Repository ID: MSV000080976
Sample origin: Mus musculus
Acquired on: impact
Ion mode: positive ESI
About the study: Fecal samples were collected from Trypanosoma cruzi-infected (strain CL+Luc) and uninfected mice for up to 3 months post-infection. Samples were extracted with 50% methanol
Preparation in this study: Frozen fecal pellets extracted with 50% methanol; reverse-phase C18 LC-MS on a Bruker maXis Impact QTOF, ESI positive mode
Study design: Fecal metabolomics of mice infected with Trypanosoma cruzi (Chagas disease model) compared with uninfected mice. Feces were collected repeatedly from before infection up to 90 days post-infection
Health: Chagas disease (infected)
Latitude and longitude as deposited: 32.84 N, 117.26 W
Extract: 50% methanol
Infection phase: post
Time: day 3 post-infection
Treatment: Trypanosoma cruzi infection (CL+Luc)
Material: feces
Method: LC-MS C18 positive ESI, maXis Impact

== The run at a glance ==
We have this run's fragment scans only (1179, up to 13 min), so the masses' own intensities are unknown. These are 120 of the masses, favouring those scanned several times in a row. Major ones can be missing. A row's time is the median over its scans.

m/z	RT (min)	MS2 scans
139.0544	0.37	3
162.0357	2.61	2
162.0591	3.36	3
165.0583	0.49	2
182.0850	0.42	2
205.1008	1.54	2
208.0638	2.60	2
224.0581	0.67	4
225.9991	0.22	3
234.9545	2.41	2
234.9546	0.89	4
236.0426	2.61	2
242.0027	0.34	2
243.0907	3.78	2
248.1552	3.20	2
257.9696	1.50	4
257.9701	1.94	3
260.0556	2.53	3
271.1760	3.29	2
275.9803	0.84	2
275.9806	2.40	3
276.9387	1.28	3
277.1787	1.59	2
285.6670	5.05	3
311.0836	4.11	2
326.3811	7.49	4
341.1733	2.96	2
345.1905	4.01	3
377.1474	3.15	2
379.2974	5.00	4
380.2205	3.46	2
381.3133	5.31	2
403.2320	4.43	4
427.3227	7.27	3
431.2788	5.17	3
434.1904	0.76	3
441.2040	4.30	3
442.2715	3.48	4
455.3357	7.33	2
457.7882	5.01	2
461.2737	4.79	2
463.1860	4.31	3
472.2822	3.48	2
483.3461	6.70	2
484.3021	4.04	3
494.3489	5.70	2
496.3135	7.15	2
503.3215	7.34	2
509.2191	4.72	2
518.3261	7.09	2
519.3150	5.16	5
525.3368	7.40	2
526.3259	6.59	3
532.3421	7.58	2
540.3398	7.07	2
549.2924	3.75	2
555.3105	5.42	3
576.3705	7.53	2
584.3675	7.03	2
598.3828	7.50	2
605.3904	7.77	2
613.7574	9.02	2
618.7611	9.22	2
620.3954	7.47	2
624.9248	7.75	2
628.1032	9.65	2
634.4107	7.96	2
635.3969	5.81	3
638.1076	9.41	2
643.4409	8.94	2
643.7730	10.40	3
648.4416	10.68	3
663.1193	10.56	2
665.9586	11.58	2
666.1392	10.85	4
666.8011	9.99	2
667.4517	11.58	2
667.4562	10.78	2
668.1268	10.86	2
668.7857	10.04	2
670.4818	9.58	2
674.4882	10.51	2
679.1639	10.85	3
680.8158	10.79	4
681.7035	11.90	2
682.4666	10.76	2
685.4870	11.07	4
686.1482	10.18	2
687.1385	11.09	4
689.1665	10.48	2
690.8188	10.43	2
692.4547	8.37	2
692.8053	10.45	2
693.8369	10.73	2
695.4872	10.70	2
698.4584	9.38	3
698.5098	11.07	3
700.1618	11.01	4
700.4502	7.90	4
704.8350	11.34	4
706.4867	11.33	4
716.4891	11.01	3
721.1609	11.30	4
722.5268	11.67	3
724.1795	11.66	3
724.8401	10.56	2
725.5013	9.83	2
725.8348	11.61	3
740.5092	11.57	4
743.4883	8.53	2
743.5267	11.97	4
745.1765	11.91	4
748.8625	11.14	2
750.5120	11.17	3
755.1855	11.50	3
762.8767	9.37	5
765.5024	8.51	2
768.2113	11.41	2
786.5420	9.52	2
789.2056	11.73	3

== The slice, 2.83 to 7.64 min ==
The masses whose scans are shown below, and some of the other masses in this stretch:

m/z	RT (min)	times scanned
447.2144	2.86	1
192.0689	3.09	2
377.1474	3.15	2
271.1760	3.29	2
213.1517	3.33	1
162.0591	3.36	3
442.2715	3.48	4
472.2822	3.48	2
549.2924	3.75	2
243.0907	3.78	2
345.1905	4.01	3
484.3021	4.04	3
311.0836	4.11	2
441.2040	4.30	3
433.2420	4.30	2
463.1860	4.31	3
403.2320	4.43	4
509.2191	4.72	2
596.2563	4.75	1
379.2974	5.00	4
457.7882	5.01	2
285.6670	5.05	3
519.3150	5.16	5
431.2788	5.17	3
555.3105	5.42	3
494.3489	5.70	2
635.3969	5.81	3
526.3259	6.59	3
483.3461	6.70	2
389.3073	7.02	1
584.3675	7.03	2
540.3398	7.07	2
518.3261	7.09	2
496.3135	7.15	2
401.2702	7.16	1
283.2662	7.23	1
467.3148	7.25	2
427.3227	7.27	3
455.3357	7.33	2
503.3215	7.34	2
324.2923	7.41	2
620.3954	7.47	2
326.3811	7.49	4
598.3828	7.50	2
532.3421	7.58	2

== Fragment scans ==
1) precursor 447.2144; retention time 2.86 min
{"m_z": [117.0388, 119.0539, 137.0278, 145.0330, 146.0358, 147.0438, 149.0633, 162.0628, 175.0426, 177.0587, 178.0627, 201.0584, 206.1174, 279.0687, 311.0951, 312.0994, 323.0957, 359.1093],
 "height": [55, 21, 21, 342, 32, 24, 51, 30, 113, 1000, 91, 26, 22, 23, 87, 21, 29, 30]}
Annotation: No annotation.

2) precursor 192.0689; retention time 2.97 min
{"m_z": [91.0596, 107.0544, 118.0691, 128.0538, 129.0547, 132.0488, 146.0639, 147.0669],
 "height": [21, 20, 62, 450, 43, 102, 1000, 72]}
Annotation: Mass differences fit CH2O2 to 146.0639, C2H4O2 to 132.0488, CH2O2 + H2O to 128.0538. [M+H]+ of C7H13NO3S; best candidate, uncertain: N-acetyl-dl-methionine, CSCCC(NC(C)=O)C(=O)O. Estimated probability 0.52. Likely class: Carboxylic acids and derivatives.
Possible structures for C7H13NO3S [M+H]+ (probability):
  N-acetyl-dl-methionine, CSCCC(NC(C)=O)C(=O)O, p=0.52
  CC(=O)CNC(CCS)C(=O)O, p=0.05
  other, p=0.43

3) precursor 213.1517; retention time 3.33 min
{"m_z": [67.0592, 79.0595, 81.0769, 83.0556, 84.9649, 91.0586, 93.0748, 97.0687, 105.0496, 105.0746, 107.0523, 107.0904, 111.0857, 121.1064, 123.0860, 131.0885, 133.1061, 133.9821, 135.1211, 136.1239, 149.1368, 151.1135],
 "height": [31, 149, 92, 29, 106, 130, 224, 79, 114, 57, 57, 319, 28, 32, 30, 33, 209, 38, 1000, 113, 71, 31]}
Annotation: Best ion formula, uncertain: C12H21O3+. This scan alone may not settle the call. Much of the strong signal is not assigned to this ion.

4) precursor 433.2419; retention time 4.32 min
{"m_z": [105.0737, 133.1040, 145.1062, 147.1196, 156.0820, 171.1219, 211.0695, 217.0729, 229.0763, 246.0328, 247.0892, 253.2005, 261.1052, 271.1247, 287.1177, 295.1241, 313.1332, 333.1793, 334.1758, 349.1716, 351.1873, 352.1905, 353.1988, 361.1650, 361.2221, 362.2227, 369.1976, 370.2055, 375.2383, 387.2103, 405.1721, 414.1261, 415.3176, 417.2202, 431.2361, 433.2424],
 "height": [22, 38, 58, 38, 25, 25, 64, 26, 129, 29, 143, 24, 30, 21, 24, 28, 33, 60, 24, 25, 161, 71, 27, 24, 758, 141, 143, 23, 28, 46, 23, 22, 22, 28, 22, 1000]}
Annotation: [M+Na]+ of C19H38O9; best candidate, uncertain: CCCCOCCOCCOCCOCCOCCOCCOCCC(=O)O. Estimated probability 0.69.
Possible structures for C19H38O9 [M+Na]+ (probability):
  CCCCOCCOCCOCCOCCOCCOCCOCCC(=O)O, p=0.69
  other, p=0.31

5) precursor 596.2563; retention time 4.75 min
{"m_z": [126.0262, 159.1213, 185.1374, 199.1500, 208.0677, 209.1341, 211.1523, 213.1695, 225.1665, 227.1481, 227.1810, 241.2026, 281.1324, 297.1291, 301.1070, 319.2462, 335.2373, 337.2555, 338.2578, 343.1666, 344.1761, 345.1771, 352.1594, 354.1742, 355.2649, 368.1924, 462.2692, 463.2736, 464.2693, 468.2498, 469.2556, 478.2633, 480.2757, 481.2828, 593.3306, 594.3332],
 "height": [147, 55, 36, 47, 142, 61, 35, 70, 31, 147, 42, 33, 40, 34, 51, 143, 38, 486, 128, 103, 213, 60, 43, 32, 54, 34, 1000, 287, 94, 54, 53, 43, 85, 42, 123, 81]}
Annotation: Fragments: 227.1481 C13H23OS+, 213.1695 C13H25S+. Tentatively 3-Sulfocholyltaurine, CC(CCC(=O)NCCS(=O)(=O)O)C1CCC2C3C(O)CC4CC(OS(=O)(=O)O)CCC4(C)C3CC(O)C12C or a related isomer (C26H45NO10S2, [M+H]+). Estimated probability 0.52. Likely class: Steroids and steroid derivatives.
Possible structures for C26H45NO10S2 [M+H]+ (probability):
  3-Sulfocholyltaurine, CC(CCC(=O)NCCS(=O)(=O)O)C1CCC2C3C(O)CC4CC(OS(=O)(=O)O)CCC4(C)C3CC(O)C12C, p=0.42
  CC(CCC(=O)NCCS(=O)(=O)O)C1CCC2C3C(OS(=O)(=O)O)CC4CC(O)CCC4(C)C3CC(O)C12C, p=0.06
  other, p=0.52

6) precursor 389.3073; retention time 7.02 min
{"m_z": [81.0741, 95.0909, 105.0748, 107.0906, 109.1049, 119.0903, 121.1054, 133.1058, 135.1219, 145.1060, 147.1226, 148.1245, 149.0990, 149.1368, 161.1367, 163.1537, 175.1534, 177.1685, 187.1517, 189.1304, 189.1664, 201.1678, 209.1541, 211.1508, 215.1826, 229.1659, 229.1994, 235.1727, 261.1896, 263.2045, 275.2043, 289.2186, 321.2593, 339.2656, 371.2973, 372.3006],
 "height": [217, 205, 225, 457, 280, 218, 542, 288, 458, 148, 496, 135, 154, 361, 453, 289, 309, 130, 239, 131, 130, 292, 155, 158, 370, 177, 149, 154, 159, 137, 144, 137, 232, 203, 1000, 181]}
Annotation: Mass differences fit H2O to 371.2973. Ion formula C25H41O3+; adduct and structure open. This scan alone may not settle the call. Much of the strong signal is not assigned to this ion.

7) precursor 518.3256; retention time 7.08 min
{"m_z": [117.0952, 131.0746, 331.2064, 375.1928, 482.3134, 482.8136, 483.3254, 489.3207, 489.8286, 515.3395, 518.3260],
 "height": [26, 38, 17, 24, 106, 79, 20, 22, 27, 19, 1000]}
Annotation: Best ion formula, uncertain: C26H49NO7P+. This scan alone may not settle the call.

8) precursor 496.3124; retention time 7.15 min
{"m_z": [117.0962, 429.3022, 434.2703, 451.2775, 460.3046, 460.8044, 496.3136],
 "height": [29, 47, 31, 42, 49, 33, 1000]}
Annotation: Best ion formula, uncertain: C26H43N2O7+. What was isolated is the M+1 isotope of that ion.

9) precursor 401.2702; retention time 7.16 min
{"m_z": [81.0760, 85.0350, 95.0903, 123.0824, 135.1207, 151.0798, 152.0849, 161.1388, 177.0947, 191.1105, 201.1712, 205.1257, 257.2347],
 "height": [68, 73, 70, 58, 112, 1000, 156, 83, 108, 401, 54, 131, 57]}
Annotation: Best ion formula, uncertain: C25H37O4+. Much of the strong signal is not assigned to this ion.

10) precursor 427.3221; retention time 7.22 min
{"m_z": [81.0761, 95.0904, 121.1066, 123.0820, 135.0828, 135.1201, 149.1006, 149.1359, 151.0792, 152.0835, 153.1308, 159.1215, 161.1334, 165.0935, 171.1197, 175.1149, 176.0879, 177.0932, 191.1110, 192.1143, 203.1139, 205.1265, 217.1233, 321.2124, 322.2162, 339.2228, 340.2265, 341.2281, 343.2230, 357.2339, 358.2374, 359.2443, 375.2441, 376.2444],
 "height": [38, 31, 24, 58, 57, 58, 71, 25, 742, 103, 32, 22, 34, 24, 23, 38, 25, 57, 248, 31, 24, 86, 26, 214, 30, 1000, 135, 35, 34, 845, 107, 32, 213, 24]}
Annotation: Fragments: 177.0932 C11H13O2+, 123.0820 C8H11O+. Best ion formula, uncertain: C28H43O3+. Much of the strong signal is not assigned to this ion.

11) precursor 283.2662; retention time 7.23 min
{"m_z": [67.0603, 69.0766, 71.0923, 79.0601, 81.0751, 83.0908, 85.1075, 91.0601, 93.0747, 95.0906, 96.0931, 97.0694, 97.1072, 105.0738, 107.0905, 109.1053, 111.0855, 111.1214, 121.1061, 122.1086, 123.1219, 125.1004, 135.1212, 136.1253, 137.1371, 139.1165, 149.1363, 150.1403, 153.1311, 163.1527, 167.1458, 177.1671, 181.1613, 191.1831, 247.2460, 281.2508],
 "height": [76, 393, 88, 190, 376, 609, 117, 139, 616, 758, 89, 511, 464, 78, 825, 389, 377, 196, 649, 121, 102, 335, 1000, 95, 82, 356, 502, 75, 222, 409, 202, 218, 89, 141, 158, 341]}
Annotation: Mass differences fit 2 H2O to 247.2460. Best ion formula, uncertain: C18H35O2+. This scan alone may not settle the call. Much of the strong signal is not assigned to this ion.

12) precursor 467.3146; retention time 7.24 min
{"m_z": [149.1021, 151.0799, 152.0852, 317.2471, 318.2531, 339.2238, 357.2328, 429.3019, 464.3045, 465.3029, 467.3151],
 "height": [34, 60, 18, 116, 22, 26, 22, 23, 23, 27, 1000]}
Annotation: Best ion formula, uncertain: C28H44NaO4+. This scan alone may not settle the call.

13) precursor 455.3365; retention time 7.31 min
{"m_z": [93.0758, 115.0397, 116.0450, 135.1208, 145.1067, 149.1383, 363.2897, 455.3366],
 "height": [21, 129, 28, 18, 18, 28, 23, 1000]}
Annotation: Ion C24H48NaO6+, likely [M+Na]+ of C24H48O6; structure open. This scan alone may not settle the call. Estimated probability 0.82.

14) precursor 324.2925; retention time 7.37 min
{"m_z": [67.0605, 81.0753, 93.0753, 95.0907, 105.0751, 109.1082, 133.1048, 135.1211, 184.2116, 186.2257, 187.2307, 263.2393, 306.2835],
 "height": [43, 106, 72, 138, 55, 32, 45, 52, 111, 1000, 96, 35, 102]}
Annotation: Mass differences fit H2O to 306.2835. Ion formula C20H38NO2+; adduct and structure open. Much of the strong signal is not assigned to this ion.

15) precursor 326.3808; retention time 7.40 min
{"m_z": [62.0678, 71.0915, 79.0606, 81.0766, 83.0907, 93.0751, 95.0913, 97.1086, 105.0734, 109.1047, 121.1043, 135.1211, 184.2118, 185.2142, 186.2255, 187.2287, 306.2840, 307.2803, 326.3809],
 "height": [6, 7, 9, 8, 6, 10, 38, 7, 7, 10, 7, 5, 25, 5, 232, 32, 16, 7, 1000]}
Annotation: Best ion formula, uncertain: C22H48N+.

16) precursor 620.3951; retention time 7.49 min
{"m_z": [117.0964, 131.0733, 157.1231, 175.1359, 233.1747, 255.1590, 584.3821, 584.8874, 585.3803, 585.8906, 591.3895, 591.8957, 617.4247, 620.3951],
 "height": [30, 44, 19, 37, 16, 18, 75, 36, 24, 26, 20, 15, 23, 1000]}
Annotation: Tentative formulas, best first: C31H59NO9P+, score 0.13.

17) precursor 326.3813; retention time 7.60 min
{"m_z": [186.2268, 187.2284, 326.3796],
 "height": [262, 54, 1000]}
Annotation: Ion formula C22H48N+; adduct and structure open. This scan alone may not settle the call.

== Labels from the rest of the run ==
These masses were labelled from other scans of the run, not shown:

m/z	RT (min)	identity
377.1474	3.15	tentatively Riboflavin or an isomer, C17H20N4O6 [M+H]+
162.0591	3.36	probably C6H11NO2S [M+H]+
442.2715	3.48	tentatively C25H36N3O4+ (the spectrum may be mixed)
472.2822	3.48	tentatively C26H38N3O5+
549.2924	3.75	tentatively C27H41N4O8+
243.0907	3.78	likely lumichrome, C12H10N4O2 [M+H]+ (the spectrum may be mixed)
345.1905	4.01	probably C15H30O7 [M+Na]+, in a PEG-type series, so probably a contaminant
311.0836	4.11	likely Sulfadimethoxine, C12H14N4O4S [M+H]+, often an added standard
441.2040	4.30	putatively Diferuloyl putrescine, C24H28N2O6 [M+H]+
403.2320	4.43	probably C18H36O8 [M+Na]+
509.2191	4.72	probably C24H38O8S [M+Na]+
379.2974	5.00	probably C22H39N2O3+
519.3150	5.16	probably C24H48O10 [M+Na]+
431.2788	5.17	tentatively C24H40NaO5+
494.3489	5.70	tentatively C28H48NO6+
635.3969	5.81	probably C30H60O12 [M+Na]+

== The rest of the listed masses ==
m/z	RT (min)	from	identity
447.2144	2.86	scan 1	unassigned
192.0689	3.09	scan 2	tentatively N-acetyl-dl-methionine, C7H13NO3S [M+H]+
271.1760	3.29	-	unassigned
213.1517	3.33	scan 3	tentatively C12H21O3+ (the spectrum may be mixed)
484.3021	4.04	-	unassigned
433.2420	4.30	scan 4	tentatively CCCCOCCOCCOCCOCCOCCOCCOCCC(=O)O, C19H38O9 [M+Na]+, usually a lab contaminant
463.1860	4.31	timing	probably [M+Na]+ of the molecule that gives 441.2040 (putatively Diferuloyl putrescine)
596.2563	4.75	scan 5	tentatively 3-Sulfocholyltaurine or an isomer, C26H45NO10S2 [M+H]+
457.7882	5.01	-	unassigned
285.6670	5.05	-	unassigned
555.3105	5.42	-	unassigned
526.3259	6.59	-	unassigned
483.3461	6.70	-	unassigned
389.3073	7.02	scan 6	probably C25H41O3+ (the spectrum may be mixed)
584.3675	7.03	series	likely an ethoxylated polymer, one of a series 44.026 Da apart in neutral mass
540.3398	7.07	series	likely an ethoxylated polymer, one of a series 44.026 Da apart in neutral mass
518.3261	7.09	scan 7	tentatively C26H49NO7P+, in a PEG-type series, so probably a contaminant
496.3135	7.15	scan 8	perhaps an isotope peak of C26H43N2O7+, in a PEG-type series, so probably a contaminant
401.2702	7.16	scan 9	tentatively C25H37O4+ (the spectrum may be mixed)
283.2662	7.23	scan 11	tentatively C18H35O2+ (the spectrum may be mixed)
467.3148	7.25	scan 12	tentatively C28H44NaO4+
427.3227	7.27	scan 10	tentatively C28H43O3+ (the spectrum may be mixed)
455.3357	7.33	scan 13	probably C24H48O6 [M+Na]+
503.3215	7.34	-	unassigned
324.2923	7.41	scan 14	probably C20H38NO2+ (the spectrum may be mixed)
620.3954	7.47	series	likely an ethoxylated polymer, one of a series 44.026 Da apart in neutral mass
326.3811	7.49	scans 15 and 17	tentatively C22H48N+
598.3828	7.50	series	likely an ethoxylated polymer, one of a series 44.026 Da apart in neutral mass
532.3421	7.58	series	likely an ethoxylated polymer, one of a series 44.026 Da apart in neutral mass

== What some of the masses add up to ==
- At 4.30 min, 2 masses probably come from one molecule, putatively Diferuloyl putrescine (C24H28N2O6): 441.2040 [M+H]+ and 463.1860 [M+Na]+.